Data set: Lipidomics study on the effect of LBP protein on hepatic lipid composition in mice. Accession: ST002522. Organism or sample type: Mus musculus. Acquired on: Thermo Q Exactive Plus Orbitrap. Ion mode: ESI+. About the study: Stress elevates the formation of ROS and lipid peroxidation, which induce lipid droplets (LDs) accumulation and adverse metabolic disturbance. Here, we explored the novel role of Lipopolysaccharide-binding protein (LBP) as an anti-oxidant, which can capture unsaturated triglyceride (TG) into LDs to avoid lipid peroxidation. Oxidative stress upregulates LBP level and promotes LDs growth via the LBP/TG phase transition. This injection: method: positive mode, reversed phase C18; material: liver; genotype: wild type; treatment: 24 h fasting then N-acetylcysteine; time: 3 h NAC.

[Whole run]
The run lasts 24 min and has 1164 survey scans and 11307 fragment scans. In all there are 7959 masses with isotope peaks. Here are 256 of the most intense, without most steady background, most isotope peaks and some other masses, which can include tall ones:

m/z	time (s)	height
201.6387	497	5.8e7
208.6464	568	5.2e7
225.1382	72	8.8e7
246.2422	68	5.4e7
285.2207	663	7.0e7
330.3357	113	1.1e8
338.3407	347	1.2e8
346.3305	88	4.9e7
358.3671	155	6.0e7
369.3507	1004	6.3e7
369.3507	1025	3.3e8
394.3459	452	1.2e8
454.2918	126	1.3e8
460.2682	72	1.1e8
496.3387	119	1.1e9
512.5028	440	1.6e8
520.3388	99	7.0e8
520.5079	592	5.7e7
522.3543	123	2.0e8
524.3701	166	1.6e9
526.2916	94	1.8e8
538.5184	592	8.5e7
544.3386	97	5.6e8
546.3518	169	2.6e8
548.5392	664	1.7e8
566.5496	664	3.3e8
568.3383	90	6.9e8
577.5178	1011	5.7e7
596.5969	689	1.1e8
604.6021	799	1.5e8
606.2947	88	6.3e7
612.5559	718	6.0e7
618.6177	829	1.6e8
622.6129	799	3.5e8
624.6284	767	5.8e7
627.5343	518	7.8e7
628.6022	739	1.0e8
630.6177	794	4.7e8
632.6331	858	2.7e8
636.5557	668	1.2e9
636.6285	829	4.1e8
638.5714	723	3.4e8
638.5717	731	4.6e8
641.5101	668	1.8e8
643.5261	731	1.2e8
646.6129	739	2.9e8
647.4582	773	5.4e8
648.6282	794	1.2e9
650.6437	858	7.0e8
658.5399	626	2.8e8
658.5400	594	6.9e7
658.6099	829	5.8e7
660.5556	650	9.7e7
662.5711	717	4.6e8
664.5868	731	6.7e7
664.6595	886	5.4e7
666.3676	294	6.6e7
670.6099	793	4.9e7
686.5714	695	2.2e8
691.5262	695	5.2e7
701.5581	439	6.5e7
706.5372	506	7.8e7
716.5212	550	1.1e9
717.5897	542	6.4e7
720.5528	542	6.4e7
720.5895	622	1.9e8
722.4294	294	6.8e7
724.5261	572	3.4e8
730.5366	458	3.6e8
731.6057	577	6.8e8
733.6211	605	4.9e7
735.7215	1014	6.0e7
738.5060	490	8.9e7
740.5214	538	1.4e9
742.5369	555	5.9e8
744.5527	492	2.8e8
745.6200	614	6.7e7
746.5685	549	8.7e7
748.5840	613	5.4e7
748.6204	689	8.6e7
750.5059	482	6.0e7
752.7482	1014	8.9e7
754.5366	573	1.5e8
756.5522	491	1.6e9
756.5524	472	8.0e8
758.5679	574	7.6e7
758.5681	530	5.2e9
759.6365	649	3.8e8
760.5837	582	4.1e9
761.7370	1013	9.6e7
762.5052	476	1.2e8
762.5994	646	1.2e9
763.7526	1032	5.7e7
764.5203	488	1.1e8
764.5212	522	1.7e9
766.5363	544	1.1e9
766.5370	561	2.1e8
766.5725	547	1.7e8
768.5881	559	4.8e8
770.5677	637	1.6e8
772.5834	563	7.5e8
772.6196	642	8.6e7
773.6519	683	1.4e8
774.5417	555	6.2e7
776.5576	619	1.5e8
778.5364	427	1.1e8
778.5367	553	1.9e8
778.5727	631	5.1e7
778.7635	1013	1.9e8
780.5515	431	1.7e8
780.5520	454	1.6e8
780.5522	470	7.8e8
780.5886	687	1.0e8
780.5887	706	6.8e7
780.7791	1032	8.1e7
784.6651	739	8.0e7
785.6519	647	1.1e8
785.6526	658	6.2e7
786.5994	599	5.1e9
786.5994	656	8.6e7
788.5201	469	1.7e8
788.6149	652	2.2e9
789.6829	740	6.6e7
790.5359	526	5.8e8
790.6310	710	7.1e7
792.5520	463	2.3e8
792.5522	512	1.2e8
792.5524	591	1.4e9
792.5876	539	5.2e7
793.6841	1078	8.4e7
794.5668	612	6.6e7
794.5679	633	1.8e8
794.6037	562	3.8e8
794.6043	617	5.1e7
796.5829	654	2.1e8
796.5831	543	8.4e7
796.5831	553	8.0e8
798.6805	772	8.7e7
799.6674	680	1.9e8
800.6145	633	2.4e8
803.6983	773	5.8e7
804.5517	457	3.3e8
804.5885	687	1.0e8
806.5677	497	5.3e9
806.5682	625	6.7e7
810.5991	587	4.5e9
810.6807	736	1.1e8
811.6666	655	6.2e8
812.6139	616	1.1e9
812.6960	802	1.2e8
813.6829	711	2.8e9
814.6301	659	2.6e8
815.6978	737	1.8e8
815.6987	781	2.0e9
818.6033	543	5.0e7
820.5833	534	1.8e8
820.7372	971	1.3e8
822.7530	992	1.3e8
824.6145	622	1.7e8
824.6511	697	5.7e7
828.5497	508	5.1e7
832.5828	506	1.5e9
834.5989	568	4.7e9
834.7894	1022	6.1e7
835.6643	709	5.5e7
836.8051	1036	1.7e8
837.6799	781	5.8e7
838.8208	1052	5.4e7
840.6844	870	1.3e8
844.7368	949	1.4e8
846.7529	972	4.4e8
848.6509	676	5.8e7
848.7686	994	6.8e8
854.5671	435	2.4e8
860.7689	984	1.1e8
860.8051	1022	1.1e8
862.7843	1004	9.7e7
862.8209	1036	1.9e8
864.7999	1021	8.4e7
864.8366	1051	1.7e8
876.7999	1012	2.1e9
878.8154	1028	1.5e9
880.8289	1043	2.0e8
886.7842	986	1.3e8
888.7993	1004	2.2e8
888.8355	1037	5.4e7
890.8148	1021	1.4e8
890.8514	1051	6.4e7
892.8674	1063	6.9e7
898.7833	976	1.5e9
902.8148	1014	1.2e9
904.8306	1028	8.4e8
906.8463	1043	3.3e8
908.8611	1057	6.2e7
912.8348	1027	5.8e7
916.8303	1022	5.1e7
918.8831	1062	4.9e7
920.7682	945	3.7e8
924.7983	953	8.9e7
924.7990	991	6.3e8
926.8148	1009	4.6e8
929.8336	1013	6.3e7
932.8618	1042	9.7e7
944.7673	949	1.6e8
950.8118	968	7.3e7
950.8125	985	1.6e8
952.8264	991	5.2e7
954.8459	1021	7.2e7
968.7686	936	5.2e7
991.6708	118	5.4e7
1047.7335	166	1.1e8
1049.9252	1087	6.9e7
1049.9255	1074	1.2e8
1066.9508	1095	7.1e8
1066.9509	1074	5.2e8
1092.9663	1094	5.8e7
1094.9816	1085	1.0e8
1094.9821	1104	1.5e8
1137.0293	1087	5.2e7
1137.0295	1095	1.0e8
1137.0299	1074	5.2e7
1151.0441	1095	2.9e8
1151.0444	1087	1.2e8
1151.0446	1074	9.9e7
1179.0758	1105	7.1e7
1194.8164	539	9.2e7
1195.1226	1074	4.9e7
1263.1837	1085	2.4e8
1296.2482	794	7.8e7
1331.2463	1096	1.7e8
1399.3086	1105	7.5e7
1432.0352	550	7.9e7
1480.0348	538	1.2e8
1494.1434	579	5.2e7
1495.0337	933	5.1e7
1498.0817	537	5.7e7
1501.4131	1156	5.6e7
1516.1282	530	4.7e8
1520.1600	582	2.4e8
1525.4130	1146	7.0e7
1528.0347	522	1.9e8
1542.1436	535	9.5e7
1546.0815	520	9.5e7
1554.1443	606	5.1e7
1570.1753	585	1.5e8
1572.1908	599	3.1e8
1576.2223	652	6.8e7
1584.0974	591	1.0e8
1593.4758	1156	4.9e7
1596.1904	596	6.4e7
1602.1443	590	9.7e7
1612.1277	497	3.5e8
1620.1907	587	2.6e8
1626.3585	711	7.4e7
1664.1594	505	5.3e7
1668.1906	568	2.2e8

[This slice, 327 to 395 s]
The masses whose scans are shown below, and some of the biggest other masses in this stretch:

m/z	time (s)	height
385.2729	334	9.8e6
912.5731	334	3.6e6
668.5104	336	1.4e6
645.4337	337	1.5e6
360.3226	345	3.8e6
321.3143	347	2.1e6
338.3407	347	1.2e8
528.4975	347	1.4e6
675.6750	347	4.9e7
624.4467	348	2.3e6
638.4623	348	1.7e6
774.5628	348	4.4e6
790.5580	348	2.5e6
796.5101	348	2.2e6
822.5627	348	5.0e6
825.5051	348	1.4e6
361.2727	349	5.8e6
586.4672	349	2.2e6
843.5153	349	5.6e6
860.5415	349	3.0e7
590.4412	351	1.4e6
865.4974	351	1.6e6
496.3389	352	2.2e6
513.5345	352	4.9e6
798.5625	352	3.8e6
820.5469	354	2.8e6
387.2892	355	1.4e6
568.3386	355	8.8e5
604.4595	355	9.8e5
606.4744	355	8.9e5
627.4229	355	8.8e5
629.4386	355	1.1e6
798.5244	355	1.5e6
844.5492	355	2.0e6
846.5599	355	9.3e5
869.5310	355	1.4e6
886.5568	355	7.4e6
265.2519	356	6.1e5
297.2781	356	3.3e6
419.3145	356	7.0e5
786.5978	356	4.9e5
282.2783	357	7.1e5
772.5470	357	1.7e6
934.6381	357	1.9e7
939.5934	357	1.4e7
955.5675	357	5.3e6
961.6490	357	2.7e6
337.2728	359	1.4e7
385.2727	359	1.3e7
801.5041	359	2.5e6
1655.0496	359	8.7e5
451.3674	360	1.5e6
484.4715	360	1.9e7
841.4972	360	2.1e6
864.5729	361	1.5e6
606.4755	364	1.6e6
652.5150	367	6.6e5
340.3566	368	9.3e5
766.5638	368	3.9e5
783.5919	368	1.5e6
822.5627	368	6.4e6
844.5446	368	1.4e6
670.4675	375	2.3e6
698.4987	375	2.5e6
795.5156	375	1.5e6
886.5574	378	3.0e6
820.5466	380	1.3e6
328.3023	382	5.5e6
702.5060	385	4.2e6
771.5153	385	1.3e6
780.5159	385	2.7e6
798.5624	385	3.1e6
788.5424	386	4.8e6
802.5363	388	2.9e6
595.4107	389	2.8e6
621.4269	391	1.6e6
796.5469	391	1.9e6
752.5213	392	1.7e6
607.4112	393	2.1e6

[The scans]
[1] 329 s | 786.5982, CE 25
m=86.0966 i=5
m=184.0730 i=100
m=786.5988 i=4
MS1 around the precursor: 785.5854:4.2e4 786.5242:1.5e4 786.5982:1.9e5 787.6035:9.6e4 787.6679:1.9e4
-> Fragments are those of a phosphatidylcholine. Mass fits PC 36:2, C44H84NO8P, as [M+H]+.
Assigned peaks:
786.5988 precursor
184.0730 C5H15NO4P+
86.0966 C5H12N+

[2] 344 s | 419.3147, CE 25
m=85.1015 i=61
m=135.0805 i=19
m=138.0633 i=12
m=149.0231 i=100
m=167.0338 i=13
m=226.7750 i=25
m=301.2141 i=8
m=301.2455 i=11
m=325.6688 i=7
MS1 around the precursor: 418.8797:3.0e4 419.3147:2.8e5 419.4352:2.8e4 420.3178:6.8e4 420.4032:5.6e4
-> Ion C26H43O4+, likely [M+H]+ of C26H42O4; structure open. Likely class: Benzene and substituted derivatives.
Assigned peaks:
167.0338 C8H7O4+
149.0231 C8H5O3+
135.0805 C9H11O+
85.1015 C6H13+

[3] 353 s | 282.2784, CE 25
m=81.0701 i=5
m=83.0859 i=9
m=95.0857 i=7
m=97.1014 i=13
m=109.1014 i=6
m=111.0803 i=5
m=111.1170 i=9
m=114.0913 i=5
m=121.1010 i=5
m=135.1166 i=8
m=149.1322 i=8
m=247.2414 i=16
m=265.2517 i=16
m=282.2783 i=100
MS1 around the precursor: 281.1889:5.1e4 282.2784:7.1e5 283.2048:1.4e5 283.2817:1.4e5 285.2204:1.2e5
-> A weak lead: FA 18:1 amide, C18H35NO, [M+H]+.
Assigned peaks:
282.2783 precursor
247.2414 C18H31+
149.1322 C11H17+
135.1166 C10H15+
121.1010 C9H13+
114.0913 C6H12NO+
111.1170 C8H15+
111.0803 C7H11O+
109.1014 C8H13+
97.1014 C7H13+
95.0857 C7H11+
83.0859 C6H11+
81.0701 C6H9+

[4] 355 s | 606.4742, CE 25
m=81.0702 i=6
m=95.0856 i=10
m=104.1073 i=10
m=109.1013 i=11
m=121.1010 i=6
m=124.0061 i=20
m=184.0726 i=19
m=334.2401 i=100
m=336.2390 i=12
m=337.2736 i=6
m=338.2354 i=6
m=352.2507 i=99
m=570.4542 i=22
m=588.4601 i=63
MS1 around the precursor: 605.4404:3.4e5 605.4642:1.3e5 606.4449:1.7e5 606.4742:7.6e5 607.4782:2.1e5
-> Best ion formula, uncertain: C33H68NO6S+.
Assigned peaks:
570.4542 C33H64NO4S+
352.2507 C17H38NO4S+
338.2354 C16H36NO4S+
336.2390 C16H34NO6+
334.2401 C17H36NO3S+
124.0061 C2H6NO3S+
121.1010 C9H13+
109.1013 C8H13+
104.1073 C5H14NO+
95.0856 C7H11+
81.0702 C6H9+

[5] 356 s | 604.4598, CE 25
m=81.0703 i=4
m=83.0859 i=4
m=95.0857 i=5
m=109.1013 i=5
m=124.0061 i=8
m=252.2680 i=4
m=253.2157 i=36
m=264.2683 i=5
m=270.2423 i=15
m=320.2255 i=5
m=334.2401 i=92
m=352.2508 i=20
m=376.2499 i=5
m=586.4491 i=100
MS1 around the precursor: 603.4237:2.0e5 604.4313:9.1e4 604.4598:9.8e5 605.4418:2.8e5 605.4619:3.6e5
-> Ion C33H66NO6S+, likely [M+H]+ of C33H65NO6S; structure open.
Assigned peaks:
586.4491 C33H64NO5S+
352.2508 C17H38NO4S+
320.2255 C16H34NO3S+
270.2423 C16H32NO2+
264.2683 C18H34N+
253.2157 C16H29O2+
252.2680 C17H34N+
124.0061 C2H6NO3S+
109.1013 C8H13+
95.0857 C7H11+
81.0703 C6H9+

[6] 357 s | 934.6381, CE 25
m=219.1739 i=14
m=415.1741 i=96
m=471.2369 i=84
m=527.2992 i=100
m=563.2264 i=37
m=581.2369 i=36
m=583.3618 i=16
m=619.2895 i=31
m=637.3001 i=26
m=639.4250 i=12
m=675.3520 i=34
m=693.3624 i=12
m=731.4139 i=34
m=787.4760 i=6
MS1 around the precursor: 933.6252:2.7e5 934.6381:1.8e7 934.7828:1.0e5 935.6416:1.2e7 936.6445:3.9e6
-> [M+NH4]+ of C56H84O10; best candidate, uncertain: CC(C)(C)c1cc(CCC(=O)OCC(CO)(COC(=O)CCc2cc(C(C)(C)C)c(O)c(C(C)(C)C)c2)COC(=O)CCc2cc(C(C)(C)C)c(O)c(C(C)(C)C)c2)cc(C(C)(C)C)c1O.
Candidates for C56H84O10 [M+NH4]+, with the chance of each:
CC(C)(C)c1cc(CCC(=O)OCC(CO)(COC(=O)CCc2cc(C(C)(C)C)c(O)c(C(C)(C)C)c2)COC(=O)CCc2cc(C(C)(C)C)c(O)c(C(C)(C)C)c2)cc(C(C)(C)C)c1O (0.70)
none of these (0.30)
Assigned peaks:
693.3624 C40H53O10+
639.4250 C39H59O7+
637.3001 C36H45O10+
583.3618 C35H51O7+
581.2369 C32H37O10+
527.2992 C31H43O7+
471.2369 C27H35O7+
415.1741 C23H27O7+
219.1739 C15H23O+

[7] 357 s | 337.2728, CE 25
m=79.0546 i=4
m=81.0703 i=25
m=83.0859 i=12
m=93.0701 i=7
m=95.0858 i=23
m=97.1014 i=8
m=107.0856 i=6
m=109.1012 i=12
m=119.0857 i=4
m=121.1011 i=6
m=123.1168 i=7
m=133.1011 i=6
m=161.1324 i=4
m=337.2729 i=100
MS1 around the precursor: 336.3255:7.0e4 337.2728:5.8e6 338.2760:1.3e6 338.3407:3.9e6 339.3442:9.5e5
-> The ion is C21H37O3+.
Assigned peaks:
337.2729 precursor
161.1324 C12H17+
133.1011 C10H13+
123.1168 C9H15+
121.1011 C9H13+
119.0857 C9H11+
109.1012 C8H13+
107.0856 C8H11+
97.1014 C7H13+
95.0858 C7H11+
93.0701 C7H9+
83.0859 C6H11+
81.0703 C6H9+
79.0546 C6H7+

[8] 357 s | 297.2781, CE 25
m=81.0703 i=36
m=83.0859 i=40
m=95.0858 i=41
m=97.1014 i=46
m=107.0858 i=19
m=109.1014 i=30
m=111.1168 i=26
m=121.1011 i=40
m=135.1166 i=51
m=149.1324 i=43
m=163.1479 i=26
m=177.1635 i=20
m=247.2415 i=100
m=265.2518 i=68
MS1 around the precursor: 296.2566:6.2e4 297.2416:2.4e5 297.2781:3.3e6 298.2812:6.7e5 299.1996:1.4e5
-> Ion C19H37O2+, likely [M+H]+ of C19H36O2; structure open. Likely class: Fatty Acyls.
Assigned peaks:
247.2415 C18H31+
163.1479 C12H19+
149.1324 C11H17+
135.1166 C10H15+
121.1011 C9H13+
111.1168 C8H15+
109.1014 C8H13+
107.0858 C8H11+
97.1014 C7H13+
95.0858 C7H11+
83.0859 C6H11+
81.0703 C6H9+

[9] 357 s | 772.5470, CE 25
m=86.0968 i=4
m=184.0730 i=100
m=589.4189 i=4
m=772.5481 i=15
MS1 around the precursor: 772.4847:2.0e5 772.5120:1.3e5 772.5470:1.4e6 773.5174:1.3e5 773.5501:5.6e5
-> Probably PC 34:3;O, C42H78NO9P, as [M+H]+.
Assigned peaks:
772.5481 precursor
184.0730 C5H15NO4P+
86.0968 C5H12N+

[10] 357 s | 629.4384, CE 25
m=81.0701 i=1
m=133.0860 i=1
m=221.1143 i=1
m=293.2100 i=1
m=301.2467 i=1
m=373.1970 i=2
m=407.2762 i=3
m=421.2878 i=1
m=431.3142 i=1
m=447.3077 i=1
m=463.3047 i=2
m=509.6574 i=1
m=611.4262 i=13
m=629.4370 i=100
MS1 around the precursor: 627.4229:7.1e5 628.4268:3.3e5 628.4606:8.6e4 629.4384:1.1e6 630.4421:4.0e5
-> No confident match or formula.

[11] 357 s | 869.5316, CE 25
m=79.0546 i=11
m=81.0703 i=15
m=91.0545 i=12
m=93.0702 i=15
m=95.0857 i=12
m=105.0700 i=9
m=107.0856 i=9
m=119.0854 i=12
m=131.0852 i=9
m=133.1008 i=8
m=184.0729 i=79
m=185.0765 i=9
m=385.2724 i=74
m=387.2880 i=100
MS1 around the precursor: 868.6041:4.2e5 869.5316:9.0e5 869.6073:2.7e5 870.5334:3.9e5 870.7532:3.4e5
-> By mass alone: 133.1008 C10H13+, 131.0852 C10H11+, 119.0854 C9H11+, 107.0856 C8H11+, 105.0700 C8H9+, 95.0857 C7H11+, 93.0702 C7H9+, 91.0545 C7H7+, 81.0703 C6H9+, 79.0546 C6H7+.

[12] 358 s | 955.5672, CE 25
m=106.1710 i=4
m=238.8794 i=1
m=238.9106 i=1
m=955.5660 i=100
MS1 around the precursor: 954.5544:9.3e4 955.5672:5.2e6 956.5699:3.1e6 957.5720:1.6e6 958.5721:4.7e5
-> Comes out with scan 6, and together they fit one molecule, C56H84O10, as [M+NH4]+ there and [M+K]+ here. That would make the ion C56H84KO10+.

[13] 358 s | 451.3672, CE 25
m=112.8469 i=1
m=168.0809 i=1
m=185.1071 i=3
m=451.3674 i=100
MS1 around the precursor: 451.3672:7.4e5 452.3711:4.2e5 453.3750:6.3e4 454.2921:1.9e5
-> Best ion formula, uncertain: C30H47N2O+.
Candidates for C30H46N2O [M+H]+, with the chance of each:
N',N'-diphenyloctadecanehydrazide, CCCCCCCCCCCCCCCCCC(=O)NN(c1ccccc1)c1ccccc1 (0.18)
N-(4-anilinophenyl)octadecanamide, CCCCCCCCCCCCCCCCCC(=O)Nc1ccc(Nc2ccccc2)cc1 (0.08)
CCCCCCCCCCCCCCCCCC(=O)Nc1ccc(-c2ccc(N)cc2)cc1 (in silico) (0.03)
none of these (0.71)
Assigned peaks:
451.3674 precursor
185.1071 C12H13N2+
168.0809 C12H10N+

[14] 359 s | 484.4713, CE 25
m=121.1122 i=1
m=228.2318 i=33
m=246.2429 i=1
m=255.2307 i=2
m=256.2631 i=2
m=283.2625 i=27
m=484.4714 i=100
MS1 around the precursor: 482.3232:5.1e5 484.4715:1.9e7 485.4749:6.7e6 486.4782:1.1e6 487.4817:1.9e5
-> Best ion formula, uncertain: C30H62NO3+.
Assigned peaks:
484.4714 precursor
283.2625 C18H35O2+
256.2631 C16H34NO+
246.2429 C14H32NO2+
228.2318 C14H30NO+

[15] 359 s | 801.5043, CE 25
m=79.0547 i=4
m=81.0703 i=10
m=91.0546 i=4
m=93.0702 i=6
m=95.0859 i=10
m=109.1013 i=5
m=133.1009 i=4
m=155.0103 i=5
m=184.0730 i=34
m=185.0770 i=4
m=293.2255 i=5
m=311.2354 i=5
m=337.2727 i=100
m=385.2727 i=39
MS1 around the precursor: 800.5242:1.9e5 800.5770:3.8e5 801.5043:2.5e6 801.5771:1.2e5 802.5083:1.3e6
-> By mass alone: 109.1013 C8H13+, 95.0859 C7H11+, 93.0702 C7H9+, 81.0703 C6H9+.

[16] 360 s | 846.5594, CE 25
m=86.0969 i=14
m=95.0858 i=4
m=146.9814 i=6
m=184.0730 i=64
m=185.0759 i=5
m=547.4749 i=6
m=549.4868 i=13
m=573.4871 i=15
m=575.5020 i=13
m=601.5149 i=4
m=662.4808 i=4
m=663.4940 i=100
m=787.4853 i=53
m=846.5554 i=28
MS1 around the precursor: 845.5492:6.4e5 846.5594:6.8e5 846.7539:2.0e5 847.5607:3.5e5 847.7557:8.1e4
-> Probably PC 38:5;O, C46H82NO9P, as [M+Na]+.
Assigned peaks:
846.5554 precursor
547.4749 C35H63O4+
146.9814 C2H5NaO4P+
86.0969 C5H12N+

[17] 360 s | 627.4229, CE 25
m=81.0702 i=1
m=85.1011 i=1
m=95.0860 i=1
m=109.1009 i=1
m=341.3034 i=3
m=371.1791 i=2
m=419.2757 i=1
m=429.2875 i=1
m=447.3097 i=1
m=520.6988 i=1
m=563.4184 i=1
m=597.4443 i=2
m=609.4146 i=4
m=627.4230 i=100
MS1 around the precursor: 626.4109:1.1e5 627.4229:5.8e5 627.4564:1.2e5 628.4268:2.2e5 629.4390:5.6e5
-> Best ion formula, uncertain: C36H60NaO7+. A better scan would help confirm this.

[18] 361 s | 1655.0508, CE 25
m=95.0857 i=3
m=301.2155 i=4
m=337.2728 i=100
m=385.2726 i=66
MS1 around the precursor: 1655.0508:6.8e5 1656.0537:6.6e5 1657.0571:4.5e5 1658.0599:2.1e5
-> Best ion formula, uncertain: C92H154NO20P2+.
Assigned peaks:
337.2728 C21H37O3+

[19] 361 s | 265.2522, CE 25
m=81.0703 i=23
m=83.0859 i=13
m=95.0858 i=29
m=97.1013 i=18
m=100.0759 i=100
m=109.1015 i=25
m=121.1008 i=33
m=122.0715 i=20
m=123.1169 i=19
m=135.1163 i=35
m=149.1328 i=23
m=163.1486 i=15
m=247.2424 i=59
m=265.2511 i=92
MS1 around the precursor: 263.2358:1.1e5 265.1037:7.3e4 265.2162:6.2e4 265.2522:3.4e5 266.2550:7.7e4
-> Neutral losses: H2O to 247.2424. By mass alone: 163.1486 C12H19+, 149.1328 C11H17+, 123.1169 C9H15+, 121.1008 C9H13+, 109.1015 C8H13+, 97.1013 C7H13+, 95.0858 C7H11+, 83.0859 C6H11+, 81.0703 C6H9+.

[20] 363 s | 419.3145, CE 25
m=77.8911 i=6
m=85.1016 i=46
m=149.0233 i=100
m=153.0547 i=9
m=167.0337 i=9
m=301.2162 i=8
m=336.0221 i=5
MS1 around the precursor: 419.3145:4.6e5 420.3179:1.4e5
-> Ion C26H43O4+, likely [M+H]+ of C26H42O4; structure open. Likely class: Benzene and substituted derivatives.
Assigned peaks:
301.2162 C20H29O2+
167.0337 C8H7O4+
153.0547 C8H9O3+
149.0233 C8H5O3+
85.1016 C6H13+

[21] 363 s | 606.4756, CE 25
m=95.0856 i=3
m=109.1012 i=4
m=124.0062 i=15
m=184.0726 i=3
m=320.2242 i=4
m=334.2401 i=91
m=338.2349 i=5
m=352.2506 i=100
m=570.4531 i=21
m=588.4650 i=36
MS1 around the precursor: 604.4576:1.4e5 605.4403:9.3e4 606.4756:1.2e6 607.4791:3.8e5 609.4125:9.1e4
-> Ion C33H68NO6S+, likely [M+H]+ of C33H67NO6S; structure open. Likely class: Fatty Acyls.
Candidates for C33H67NO6S [M+H]+, with the chance of each:
CC(C)CCCCCCCCCCCC(O)C(=O)NC(CS(=O)(=O)O)C(O)CCCCCCCCCCCC(C)C (in silico) (0.07)
CCCCCCCCCCCCCCC(O)C(=O)NC(CS(=O)(=O)O)C(O)CCCCCCCCCCCCCC (0.04)
none of these (0.89)
Assigned peaks:
588.4650 C33H66NO5S+
352.2506 C17H38NO4S+
334.2401 C17H36NO3S+
320.2242 C19H30NO3+
124.0062 C2H6NO3S+
109.1012 C8H13+

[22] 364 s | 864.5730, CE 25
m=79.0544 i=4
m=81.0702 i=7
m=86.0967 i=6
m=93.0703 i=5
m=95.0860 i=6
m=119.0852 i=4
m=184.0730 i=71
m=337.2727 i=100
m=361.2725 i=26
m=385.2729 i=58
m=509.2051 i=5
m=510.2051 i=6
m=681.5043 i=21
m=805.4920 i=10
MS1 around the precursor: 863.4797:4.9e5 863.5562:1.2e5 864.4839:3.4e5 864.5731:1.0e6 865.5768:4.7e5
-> By mass alone: 95.0860 C7H11+, 86.0967 C5H12N+, 81.0702 C6H9+.

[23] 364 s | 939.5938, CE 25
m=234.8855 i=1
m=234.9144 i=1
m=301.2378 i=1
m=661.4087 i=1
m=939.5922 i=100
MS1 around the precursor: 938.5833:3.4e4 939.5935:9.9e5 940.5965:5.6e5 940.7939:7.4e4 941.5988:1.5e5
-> Elutes with scan 6, and together they fit one molecule, C56H84O10, as [M+NH4]+ there and [M+Na]+ here. [M+Na]+ of C56H84O10; best candidate, uncertain: CC(C)(C)c1cc(CCC(=O)OCC(CO)(COC(=O)CCc2cc(C(C)(C)C)c(O)c(C(C)(C)C)c2)COC(=O)CCc2cc(C(C)(C)C)c(O)c(C(C)(C)C)c2)cc(C(C)(C)C)c1O. Another ion of the same compound would help confirm this.
Assigned peaks:
939.5922 precursor
301.2378 C17H33O4+

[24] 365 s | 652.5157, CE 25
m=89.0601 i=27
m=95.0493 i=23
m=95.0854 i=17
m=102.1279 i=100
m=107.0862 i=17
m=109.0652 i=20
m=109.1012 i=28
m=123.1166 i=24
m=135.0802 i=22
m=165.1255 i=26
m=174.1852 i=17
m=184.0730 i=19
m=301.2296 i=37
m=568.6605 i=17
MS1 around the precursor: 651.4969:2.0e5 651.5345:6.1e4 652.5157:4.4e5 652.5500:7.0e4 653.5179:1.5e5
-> By mass alone: 174.1852 C10H24NO+, 123.1166 C9H15+, 109.1012 C8H13+, 109.0652 C7H9O+, 107.0862 C8H11+, 102.1279 C6H16N+, 95.0854 C7H11+, 95.0493 C6H7O+, 89.0601 C4H9O2+. Possible markers: 89.0601 (polyethylene glycol unit).

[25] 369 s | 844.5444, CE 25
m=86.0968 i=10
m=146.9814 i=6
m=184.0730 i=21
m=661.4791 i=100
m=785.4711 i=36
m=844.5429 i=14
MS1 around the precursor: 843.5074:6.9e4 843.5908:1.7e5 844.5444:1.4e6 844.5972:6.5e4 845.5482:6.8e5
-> Probably PC 38:6;O, C46H80NO9P, as [M+Na]+.
Assigned peaks:
844.5429 precursor
785.4711 C43H71NaO9P+
146.9814 C2H5NaO4P+
86.0968 C5H12N+

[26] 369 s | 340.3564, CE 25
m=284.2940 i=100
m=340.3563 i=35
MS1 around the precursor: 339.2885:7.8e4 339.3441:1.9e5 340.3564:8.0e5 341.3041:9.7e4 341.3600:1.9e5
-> The ion is C22H46NO+.
Assigned peaks:
340.3563 precursor
284.2940 C18H38NO+

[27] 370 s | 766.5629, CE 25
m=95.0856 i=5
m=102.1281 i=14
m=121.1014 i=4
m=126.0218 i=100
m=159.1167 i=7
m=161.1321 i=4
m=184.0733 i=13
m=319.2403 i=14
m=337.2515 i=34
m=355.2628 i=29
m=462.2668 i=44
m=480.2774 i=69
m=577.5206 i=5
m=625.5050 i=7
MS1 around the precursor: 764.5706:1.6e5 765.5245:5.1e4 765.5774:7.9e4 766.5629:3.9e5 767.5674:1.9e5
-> By mass alone: 159.1167 C12H15+, 102.1281 C6H16N+.

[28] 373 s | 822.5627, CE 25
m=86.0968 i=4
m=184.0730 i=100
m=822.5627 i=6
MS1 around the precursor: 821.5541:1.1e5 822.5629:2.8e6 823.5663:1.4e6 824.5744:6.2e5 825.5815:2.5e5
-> Comes out with scan 25, and the two masses fit one molecule, C46H80NO9P, as [M+Na]+ there and [M+H]+ here. That would make the ion C46H81NO9P+.
Assigned peaks:
822.5627 precursor
184.0730 C5H15NO4P+
86.0968 C5H12N+

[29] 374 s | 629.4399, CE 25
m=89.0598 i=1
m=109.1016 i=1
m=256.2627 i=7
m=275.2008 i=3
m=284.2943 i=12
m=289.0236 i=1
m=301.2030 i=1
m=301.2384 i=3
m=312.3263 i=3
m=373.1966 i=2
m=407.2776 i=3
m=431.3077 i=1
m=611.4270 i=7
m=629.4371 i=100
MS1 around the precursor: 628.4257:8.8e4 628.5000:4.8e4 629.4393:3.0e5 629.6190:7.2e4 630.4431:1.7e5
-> By mass alone: 109.1016 C8H13+, 89.0598 C4H9O2+.

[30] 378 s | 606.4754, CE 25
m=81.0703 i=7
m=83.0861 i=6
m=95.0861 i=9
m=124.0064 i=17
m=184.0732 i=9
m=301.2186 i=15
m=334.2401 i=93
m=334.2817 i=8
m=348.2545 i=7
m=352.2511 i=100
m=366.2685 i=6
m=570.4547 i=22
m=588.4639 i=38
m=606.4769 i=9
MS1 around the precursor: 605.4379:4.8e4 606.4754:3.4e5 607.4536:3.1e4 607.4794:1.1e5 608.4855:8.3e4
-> Best ion formula, uncertain: C33H68NO6S+.

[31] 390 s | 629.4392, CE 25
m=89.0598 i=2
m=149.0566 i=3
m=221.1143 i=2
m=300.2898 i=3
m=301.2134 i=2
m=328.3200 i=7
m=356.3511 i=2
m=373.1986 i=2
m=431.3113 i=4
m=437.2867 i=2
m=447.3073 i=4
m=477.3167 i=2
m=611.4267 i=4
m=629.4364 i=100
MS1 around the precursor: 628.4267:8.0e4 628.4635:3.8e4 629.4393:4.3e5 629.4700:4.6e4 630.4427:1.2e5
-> By mass alone: 89.0598 C4H9O2+. Possible markers: 89.0598 (polyethylene glycol unit).

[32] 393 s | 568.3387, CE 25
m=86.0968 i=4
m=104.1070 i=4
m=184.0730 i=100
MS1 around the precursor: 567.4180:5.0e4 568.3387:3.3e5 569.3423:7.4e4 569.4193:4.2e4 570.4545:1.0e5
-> lysophosphatidylcholine; LPC 22:6; C30H50NO7P; [M+H]+.
Assigned peaks:
184.0730 C5H15NO4P+
104.1070 C5H14NO+

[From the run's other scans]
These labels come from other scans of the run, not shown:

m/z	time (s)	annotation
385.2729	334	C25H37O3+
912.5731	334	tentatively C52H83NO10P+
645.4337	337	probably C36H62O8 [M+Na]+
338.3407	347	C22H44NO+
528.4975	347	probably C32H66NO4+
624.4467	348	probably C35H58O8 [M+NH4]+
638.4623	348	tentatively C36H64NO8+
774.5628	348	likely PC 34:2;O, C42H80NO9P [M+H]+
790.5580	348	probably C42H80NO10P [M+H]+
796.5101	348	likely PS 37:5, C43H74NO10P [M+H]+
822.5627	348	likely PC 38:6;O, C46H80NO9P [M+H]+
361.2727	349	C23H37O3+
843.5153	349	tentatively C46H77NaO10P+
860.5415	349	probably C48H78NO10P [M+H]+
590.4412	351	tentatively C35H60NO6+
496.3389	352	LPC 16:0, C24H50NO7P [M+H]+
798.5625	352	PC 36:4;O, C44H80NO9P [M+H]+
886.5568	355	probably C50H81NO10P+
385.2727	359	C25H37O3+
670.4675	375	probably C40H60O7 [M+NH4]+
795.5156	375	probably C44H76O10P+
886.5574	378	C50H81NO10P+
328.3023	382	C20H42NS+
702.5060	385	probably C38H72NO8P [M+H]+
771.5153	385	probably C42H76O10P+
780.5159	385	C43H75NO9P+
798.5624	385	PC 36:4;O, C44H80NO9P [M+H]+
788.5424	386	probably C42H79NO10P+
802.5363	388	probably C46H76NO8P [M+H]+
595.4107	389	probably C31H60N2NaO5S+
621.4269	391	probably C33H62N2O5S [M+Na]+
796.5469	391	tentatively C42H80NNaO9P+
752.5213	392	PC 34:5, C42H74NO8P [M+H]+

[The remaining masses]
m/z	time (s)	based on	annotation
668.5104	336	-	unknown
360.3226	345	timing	probably [M+Na]+ of the molecule that gives 338.3407 (C22H43NO)
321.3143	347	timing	probably [M+H-NH3]+ of the molecule that gives 338.3407 (C22H43NO)
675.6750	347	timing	probably [2M+H]+ of the molecule that gives 338.3407 (C22H43NO)
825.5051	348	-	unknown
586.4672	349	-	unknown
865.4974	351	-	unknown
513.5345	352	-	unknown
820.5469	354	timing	probably [M+Na]+ of the molecule that gives 798.5625 (PC 36:4;O)
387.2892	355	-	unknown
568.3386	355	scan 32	LPC 22:6, C30H50NO7P [M+H]+
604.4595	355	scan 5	probably C33H65NO6S [M+H]+
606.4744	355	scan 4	tentatively C33H68NO6S+
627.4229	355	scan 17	tentatively C36H60NaO7+
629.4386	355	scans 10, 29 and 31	unknown
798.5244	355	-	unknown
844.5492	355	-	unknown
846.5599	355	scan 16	likely PC 38:5;O, C46H82NO9P [M+Na]+
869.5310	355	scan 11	unknown
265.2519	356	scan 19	unknown
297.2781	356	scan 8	probably C19H36O2 [M+H]+
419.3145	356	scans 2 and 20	probably C26H42O4 [M+H]+
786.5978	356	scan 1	PC 36:2, C44H84NO8P [M+H]+
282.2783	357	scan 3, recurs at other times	tentatively FA 18:1 amide, C18H35NO [M+H]+, usually a lab contaminant (perhaps background, or a peak's tail)
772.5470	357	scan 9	likely PC 34:3;O, C42H78NO9P [M+H]+
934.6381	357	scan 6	tentatively CC(C)(C)c1cc(CCC(=O)OCC(CO)(COC(=O)CCc2cc(C(C)(C)C)c(O)c(C(C)(C)C)c2)COC(=O)CCc2cc(C(C)(C)C)c(O)c(C(C)(C)C)c2)cc(C(C)(C)C)c1O, C56H84O10 [M+NH4]+, usually a lab contaminant
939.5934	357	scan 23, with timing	probably [M+Na]+ of the molecule that gives 934.6381 (C56H84O10), usually a lab contaminant
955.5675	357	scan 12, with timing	probably [M+K]+ of the molecule that gives 934.6381 (C56H84O10), usually a lab contaminant
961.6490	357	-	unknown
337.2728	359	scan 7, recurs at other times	C21H37O3+ (perhaps background, or a peak's tail)
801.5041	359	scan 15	unknown
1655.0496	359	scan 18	tentatively C92H154NO20P2+
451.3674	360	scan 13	tentatively C30H47N2O+
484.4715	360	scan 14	tentatively C30H62NO3+
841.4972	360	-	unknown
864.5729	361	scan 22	unknown
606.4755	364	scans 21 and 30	probably C33H67NO6S [M+H]+
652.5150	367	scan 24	unknown
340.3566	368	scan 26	C22H46NO+
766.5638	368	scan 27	unknown
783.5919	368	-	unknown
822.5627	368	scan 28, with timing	probably [M+H]+ of the molecule that gives 844.5446 (likely PC 38:6;O)
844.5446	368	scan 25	likely PC 38:6;O, C46H80NO9P [M+Na]+
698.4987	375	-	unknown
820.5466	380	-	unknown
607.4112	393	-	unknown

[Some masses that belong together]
- At 347 s, 4 masses probably come from one molecule, C22H43NO: 338.3407 [M+H]+, 360.3226 [M+Na]+, 675.6750 [2M+H]+ and 321.3143 [M+H-NH3]+.
- At 352 s, 2 masses probably come from one molecule, PC 36:4;O (C44H80NO9P): 798.5625 [M+H]+ and 820.5469 [M+Na]+.
- At 357 s, 3 masses probably come from one molecule, tentatively CC(C)(C)c1cc(CCC(=O)OCC(CO)(COC(=O)CCc2cc(C(C)(C)C)c(O)c(C(C)(C)C)c2)COC(=O)CCc2cc(C(C)(C)C)c(O)c(C(C)(C)C)c2)cc(C(C)(C)C)c1O (C56H84O10), usually a lab contaminant: 934.6381 [M+NH4]+, 939.5934 [M+Na]+ and 955.5675 [M+K]+.
- At 368 s, 2 masses probably come from one molecule, likely PC 38:6;O (C46H80NO9P): 844.5446 [M+Na]+ and 822.5627 [M+H]+.